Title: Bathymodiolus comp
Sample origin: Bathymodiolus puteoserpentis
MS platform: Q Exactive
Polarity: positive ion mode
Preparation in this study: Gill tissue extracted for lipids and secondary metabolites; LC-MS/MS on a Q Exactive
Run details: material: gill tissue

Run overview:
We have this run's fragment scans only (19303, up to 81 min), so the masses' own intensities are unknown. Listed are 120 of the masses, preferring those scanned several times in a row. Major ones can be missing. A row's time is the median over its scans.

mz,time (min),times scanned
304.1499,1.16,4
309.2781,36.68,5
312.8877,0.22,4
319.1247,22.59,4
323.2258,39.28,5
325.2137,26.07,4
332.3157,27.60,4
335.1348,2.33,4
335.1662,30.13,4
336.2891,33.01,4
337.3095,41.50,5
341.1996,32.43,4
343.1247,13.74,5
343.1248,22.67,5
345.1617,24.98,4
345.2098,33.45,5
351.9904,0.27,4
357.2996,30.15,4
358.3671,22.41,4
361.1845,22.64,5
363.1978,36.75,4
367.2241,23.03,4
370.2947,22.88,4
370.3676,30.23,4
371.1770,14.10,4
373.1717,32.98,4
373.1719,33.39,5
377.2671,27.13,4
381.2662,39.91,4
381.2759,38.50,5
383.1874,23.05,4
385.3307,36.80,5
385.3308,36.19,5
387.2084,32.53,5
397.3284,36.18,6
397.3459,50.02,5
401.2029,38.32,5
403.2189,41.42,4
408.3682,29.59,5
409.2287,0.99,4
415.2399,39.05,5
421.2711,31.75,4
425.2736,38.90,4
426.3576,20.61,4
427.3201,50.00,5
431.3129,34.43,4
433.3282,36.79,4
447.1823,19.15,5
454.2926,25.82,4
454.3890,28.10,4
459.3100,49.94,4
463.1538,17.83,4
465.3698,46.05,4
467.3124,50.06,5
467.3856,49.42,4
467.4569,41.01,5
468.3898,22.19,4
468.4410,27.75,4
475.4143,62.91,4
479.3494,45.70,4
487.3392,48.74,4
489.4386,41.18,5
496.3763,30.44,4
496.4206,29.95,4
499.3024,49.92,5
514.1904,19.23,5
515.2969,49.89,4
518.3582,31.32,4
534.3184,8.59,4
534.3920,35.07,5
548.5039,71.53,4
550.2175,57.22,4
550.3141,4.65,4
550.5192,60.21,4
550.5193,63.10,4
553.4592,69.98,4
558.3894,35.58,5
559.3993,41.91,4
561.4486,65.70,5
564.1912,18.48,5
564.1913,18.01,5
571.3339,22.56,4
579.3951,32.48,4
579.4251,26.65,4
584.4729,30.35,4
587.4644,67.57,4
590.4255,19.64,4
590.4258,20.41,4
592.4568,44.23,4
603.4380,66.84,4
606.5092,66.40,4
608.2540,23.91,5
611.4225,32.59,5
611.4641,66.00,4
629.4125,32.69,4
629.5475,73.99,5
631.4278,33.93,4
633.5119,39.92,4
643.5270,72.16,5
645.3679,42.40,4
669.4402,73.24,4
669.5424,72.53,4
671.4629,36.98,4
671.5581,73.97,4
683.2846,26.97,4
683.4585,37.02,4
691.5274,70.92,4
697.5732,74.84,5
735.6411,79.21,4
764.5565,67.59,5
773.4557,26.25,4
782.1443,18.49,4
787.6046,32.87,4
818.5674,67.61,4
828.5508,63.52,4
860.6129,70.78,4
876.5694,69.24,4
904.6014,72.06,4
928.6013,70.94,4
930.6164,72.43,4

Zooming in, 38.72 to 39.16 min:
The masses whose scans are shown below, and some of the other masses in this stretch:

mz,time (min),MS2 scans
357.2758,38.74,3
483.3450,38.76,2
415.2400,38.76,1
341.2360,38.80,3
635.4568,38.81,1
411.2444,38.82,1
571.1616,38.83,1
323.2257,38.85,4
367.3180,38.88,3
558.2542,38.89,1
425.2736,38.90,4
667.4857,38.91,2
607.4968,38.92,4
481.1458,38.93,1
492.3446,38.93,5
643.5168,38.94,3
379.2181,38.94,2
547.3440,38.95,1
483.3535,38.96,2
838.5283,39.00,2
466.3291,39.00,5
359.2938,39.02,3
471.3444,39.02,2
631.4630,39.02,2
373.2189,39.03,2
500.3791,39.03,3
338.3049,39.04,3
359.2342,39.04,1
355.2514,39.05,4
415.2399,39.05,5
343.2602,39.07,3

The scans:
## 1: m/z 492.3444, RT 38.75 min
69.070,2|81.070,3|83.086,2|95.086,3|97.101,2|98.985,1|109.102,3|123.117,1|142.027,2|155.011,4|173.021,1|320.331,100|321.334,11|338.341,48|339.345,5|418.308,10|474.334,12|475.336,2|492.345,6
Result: The ion is C25H51NO6P+.

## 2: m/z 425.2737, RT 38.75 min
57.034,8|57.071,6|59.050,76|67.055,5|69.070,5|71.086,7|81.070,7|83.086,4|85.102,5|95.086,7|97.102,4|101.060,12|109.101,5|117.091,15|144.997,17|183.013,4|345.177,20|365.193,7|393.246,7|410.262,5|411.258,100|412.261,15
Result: Ion formula probably C20H41O9+. This spectrum alone may not be enough to confirm it.

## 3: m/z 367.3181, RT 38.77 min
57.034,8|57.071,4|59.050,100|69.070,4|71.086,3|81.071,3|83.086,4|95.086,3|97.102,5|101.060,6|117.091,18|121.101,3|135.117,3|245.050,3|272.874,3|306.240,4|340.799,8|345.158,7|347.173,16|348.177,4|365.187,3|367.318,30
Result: Fragments with one fitting formula: 117.091 C6H13O2+, 101.060 C5H9O2+.

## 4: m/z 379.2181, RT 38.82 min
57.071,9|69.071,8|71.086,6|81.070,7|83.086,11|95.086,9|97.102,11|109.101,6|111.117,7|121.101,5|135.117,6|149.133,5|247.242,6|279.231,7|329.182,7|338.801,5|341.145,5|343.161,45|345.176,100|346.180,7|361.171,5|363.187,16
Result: Fragments with one fitting formula: 135.117 C10H15+, 121.101 C9H13+, 111.117 C8H15+, 109.101 C8H13+, 97.102 C7H13+, 95.086 C7H11+, 83.086 C6H11+, 81.070 C6H9+, 71.086 C5H11+, 69.071 C5H9+.

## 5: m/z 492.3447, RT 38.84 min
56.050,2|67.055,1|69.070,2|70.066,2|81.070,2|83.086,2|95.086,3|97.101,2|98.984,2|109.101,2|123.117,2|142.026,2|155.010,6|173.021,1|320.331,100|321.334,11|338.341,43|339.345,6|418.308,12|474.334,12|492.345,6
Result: The ion is C25H51NO6P+.

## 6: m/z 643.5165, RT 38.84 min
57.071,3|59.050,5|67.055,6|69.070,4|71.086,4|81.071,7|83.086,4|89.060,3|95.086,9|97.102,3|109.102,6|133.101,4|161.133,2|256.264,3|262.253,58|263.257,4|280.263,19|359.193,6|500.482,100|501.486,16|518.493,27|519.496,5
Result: Tentatively CCCCCCCCCC=CCCC=CC(O)C(COP(=O)(O)CCN)NC(=O)CCCCCCCCCCCCCCC or a related isomer (C36H71N2O5P, [M+H]+). Class: Sphingolipids.
Candidates for C36H71N2O5P [M+H]+, with the chance of each:
- CCCCCCCCCC=CCCC=CC(O)C(COP(=O)(O)CCN)NC(=O)CCCCCCCCCCCCCCC 0.38
- none of these 0.62
Assigned peaks:
- 59.050 = C3H7O+
- 67.055 = C5H7+
- 81.071 = C6H9+
- 95.086 = C7H11+
- 109.102 = C8H13+
- 133.101 = C10H13+
- 500.482 = C34H62NO+
- 518.493 = C34H64NO2+

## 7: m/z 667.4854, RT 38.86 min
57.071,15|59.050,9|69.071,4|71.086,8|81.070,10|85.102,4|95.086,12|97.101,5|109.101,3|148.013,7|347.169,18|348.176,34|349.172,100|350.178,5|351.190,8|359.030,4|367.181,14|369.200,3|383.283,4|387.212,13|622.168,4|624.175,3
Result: Fragments with one fitting formula: 95.086 C7H11+, 81.070 C6H9+, 71.086 C5H11+.

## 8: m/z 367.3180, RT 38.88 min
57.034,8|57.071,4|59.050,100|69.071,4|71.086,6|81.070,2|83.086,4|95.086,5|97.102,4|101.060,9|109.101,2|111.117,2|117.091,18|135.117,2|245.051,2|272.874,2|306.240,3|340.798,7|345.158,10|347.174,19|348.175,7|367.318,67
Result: Fragments with one fitting formula: 117.091 C6H13O2+, 101.060 C5H9O2+, 95.086 C7H11+, 71.086 C5H11+.

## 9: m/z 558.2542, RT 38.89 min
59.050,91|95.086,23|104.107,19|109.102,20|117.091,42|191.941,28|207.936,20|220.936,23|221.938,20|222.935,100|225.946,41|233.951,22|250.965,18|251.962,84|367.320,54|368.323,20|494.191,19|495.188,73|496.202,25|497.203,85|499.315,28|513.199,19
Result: Mass differences fit C2H7N to 513.199. Fragments with one fitting formula: 117.091 C6H13O2+, 109.102 C8H13+, 104.107 C5H14NO+, 95.086 C7H11+, 59.050 C3H7O+.

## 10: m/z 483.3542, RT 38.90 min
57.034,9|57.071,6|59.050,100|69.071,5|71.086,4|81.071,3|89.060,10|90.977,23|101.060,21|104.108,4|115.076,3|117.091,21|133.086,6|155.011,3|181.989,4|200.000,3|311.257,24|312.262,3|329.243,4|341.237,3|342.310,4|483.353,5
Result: Likely PPG (8), CC(O)COC(C)COC(C)COC(C)COC(C)COC(C)COC(C)COC(C)CO or a close isomer (C24H50O9, [M+H]+). Class: Organooxygen compounds.
Candidates for C24H50O9 [M+H]+, with the chance of each:
- PPG (8), CC(O)COC(C)COC(C)COC(C)COC(C)COC(C)COC(C)COC(C)CO 0.23
- CC(O)COC(C)COC(C)COC(C)COCC(C)OCC(C)OCC(C)OCC(C)O 0.13
- none of these 0.64
Assigned peaks:
- 57.034 = C3H5O+
- 57.071 = C4H9+
- 59.050 = C3H7O+
- 69.071 = C5H9+
- 89.060 = C4H9O2+
- 101.060 = C5H9O2+
- 117.091 = C6H13O2+
- 133.086 = C6H13O3+
- 483.353 = C24H51O9+ precursor

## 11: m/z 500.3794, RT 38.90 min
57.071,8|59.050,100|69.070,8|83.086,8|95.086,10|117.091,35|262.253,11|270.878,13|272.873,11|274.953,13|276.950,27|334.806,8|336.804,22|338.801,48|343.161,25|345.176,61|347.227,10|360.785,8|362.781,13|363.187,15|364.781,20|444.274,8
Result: PPG (8), CC(O)COC(C)COC(C)COC(C)COC(C)COC(C)COC(C)COC(C)CO or a close isomer (C24H50O9, [M+NH4]+). Much of the strong signal is not assigned to this ion.

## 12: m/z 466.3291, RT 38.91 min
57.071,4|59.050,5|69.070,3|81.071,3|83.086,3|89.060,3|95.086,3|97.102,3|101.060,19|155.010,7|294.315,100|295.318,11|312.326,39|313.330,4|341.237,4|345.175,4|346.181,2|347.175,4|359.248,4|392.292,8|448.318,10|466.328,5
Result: Ion C23H49NO6P+, likely [M+H]+ of C23H48NO6P; structure open. Class: Glycerophospholipids.
Assigned peaks:
- 57.071 = C4H9+
- 59.050 = C3H7O+
- 101.060 = C5H9O2+
- 155.010 = C3H8O5P+
- 294.315 = C20H40N+
- 466.328 = C23H49NO6P+ precursor

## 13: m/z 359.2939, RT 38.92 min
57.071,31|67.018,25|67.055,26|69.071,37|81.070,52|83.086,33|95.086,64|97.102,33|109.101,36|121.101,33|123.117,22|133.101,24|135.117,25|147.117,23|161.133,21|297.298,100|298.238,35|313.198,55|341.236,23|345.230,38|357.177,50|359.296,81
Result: Ion formula probably C24H39O2+.
Assigned peaks:
- 57.071 = C4H9+
- 67.018 = C4H3O+
- 67.055 = C5H7+
- 69.071 = C5H9+
- 81.070 = C6H9+
- 83.086 = C6H11+
- 95.086 = C7H11+
- 97.102 = C7H13+
- 109.101 = C8H13+
- 121.101 = C9H13+
- 123.117 = C9H15+
- 133.101 = C10H13+
- 135.117 = C10H15+
- 147.117 = C11H15+
- 161.133 = C12H17+
- 359.296 = C24H39O2+ precursor

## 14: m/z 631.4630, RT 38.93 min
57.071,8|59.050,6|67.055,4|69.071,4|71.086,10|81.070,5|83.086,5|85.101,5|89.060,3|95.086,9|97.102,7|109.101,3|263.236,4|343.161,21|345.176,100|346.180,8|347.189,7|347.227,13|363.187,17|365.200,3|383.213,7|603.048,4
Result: Fragments with one fitting formula: 97.102 C7H13+, 95.086 C7H11+, 83.086 C6H11+, 81.070 C6H9+, 71.086 C5H11+, 59.050 C3H7O+.

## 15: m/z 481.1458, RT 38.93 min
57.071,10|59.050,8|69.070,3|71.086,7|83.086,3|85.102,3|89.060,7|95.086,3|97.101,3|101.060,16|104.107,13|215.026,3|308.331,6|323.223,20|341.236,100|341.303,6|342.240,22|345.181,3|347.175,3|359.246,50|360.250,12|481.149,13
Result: Fragments with one fitting formula: 104.107 C5H14NO+, 101.060 C5H9O2+, 89.060 C4H9O2+, 71.086 C5H11+, 59.050 C3H7O+.

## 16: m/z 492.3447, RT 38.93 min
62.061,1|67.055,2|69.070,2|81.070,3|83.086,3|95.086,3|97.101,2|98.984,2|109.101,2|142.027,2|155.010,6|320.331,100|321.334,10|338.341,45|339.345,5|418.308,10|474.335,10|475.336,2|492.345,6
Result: The ion is C25H51NO6P+.

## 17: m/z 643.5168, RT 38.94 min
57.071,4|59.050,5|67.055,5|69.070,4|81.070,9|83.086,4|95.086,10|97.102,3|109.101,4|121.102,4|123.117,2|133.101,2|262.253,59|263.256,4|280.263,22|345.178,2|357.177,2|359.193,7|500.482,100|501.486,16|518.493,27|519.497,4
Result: Tentatively CCCCCCCCCC=CCCC=CC(O)C(COP(=O)(O)CCN)NC(=O)CCCCCCCCCCCCCCC or a related isomer (C36H71N2O5P, [M+H]+). Class: Sphingolipids.
Candidates for C36H71N2O5P [M+H]+, with the chance of each:
- CCCCCCCCCC=CCCC=CC(O)C(COP(=O)(O)CCN)NC(=O)CCCCCCCCCCCCCCC 0.38
- none of these 0.62
Assigned peaks:
- 59.050 = C3H7O+
- 67.055 = C5H7+
- 69.070 = C5H9+
- 81.070 = C6H9+
- 83.086 = C6H11+
- 95.086 = C7H11+
- 109.101 = C8H13+
- 262.253 = C18H32N+
- 500.482 = C34H62NO+
- 518.493 = C34H64NO2+

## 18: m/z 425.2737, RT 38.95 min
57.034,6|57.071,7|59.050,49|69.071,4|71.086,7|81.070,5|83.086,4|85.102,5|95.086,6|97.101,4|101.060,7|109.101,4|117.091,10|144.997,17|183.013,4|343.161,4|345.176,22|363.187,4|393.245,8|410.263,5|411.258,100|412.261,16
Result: Fragments with one fitting formula: 117.091 C6H13O2+, 101.060 C5H9O2+, 95.086 C7H11+, 85.102 C6H13+, 81.070 C6H9+, 71.086 C5H11+, 59.050 C3H7O+.

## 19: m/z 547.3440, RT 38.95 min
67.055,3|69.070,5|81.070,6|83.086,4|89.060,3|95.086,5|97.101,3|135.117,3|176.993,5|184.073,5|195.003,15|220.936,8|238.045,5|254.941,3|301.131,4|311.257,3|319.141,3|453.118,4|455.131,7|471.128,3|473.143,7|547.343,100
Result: Fragments with one fitting formula: 135.117 C10H15+, 97.101 C7H13+, 95.086 C7H11+, 89.060 C4H9O2+, 83.086 C6H11+, 81.070 C6H9+, 69.070 C5H9+, 67.055 C5H7+.

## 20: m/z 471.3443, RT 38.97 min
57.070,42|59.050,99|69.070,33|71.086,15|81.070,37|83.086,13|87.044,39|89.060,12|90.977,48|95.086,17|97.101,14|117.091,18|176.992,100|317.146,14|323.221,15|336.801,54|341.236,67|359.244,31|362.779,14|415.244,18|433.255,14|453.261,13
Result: Fragments with one fitting formula: 117.091 C6H13O2+, 97.101 C7H13+, 95.086 C7H11+, 89.060 C4H9O2+, 87.044 C4H7O2+, 83.086 C6H11+, 81.070 C6H9+, 71.086 C5H11+, 69.070 C5H9+, 59.050 C3H7O+, 57.070 C4H9+.

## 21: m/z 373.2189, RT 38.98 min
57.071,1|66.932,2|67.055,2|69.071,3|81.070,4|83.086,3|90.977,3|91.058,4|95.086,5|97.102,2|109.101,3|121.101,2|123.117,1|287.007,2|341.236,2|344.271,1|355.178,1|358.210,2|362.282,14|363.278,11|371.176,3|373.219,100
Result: Fragments with one fitting formula: 121.101 C9H13+, 109.101 C8H13+, 97.102 C7H13+, 95.086 C7H11+, 83.086 C6H11+, 81.070 C6H9+, 69.071 C5H9+, 67.055 C5H7+.

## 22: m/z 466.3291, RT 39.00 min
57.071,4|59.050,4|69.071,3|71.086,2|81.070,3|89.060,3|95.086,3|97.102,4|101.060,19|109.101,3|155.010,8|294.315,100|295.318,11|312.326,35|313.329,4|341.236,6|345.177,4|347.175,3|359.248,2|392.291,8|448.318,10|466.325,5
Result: The ion is C23H49NO6P+.

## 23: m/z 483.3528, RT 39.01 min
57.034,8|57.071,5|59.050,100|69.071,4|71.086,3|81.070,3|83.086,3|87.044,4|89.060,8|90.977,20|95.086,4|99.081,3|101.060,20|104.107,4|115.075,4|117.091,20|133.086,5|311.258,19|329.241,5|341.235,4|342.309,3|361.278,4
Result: Likely PPG (8), CC(O)COC(C)COC(C)COC(C)COC(C)COC(C)COC(C)COC(C)CO or a close isomer (C24H50O9, [M+H]+). Class: Organooxygen compounds.
Candidates for C24H50O9 [M+H]+, with the chance of each:
- PPG (8), CC(O)COC(C)COC(C)COC(C)COC(C)COC(C)COC(C)COC(C)CO 0.23
- CC(O)COC(C)COC(C)COC(C)COCC(C)OCC(C)OCC(C)OCC(C)O 0.13
- none of these 0.64
Assigned peaks:
- 57.034 = C3H5O+
- 57.071 = C4H9+
- 59.050 = C3H7O+
- 89.060 = C4H9O2+
- 101.060 = C5H9O2+
- 117.091 = C6H13O2+
- 133.086 = C6H13O3+

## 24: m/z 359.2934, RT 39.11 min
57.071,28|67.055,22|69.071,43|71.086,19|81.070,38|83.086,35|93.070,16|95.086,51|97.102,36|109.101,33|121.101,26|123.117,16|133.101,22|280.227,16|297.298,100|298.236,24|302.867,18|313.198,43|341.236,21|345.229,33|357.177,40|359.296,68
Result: Ion formula probably C24H39O2+. This scan alone may not settle the call.
Assigned peaks:
- 57.071 = C4H9+
- 67.055 = C5H7+
- 69.071 = C5H9+
- 71.086 = C5H11+
- 81.070 = C6H9+
- 83.086 = C6H11+
- 93.070 = C7H9+
- 95.086 = C7H11+
- 97.102 = C7H13+
- 109.101 = C8H13+
- 121.101 = C9H13+
- 123.117 = C9H15+
- 133.101 = C10H13+
- 359.296 = C24H39O2+ precursor

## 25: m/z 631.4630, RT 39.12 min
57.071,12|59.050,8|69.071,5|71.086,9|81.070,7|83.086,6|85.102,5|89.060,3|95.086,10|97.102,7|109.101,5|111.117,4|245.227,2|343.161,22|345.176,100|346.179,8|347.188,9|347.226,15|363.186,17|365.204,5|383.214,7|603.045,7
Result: Fragments with one fitting formula: 109.101 C8H13+, 97.102 C7H13+, 95.086 C7H11+, 85.102 C6H13+, 83.086 C6H11+, 81.070 C6H9+, 71.086 C5H11+.

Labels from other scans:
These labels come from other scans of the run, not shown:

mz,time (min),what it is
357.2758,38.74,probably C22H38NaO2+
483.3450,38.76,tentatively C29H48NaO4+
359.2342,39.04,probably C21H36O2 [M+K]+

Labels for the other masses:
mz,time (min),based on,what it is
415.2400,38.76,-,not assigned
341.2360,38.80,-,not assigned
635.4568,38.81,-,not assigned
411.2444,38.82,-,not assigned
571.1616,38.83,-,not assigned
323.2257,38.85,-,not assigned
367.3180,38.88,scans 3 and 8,not assigned
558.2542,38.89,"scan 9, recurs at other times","not assigned (perhaps background, or a peak's tail)"
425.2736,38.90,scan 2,tentatively C20H41O9+
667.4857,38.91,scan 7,not assigned
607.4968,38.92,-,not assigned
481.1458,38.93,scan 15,not assigned
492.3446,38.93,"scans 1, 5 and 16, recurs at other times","probably C25H51NO6P+ (perhaps background, or a peak's tail)"
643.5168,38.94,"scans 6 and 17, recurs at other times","tentatively CCCCCCCCCC=CCCC=CC(O)C(COP(=O)(O)CCN)NC(=O)CCCCCCCCCCCCCCC or an isomer, C36H71N2O5P [M+H]+ (perhaps background, or a peak's tail)"
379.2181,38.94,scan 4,not assigned
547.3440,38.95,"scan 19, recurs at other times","not assigned (perhaps background, or a peak's tail)"
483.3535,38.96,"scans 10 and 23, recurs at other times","likely PPG (8) or an isomer, C24H50O9 [M+H]+, usually a lab contaminant (perhaps background, or a peak's tail)"
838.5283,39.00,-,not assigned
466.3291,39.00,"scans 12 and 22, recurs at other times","probably C23H48NO6P [M+H]+ (perhaps background, or a peak's tail)"
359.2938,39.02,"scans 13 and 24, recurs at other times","tentatively C24H39O2+ (perhaps background, or a peak's tail)"
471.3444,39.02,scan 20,not assigned
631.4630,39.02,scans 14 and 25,not assigned
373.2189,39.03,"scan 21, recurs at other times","not assigned (perhaps background, or a peak's tail)"
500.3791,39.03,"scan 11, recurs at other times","likely PPG (8) or an isomer, C24H50O9 [M+NH4]+ (the spectrum may be mixed), usually a lab contaminant (perhaps background, or a peak's tail)"
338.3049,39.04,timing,probably [M+NH4]+ of the molecule that gives 359.2342 (C21H36O2)
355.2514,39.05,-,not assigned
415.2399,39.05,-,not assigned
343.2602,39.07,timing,probably [M+Na]+ of the molecule that gives 359.2342 (C21H36O2)

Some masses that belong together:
- At 39.04 min, 3 masses probably come from one molecule, C21H36O2: 359.2342 [M+K]+, 343.2602 [M+Na]+ and 338.3049 [M+NH4]+.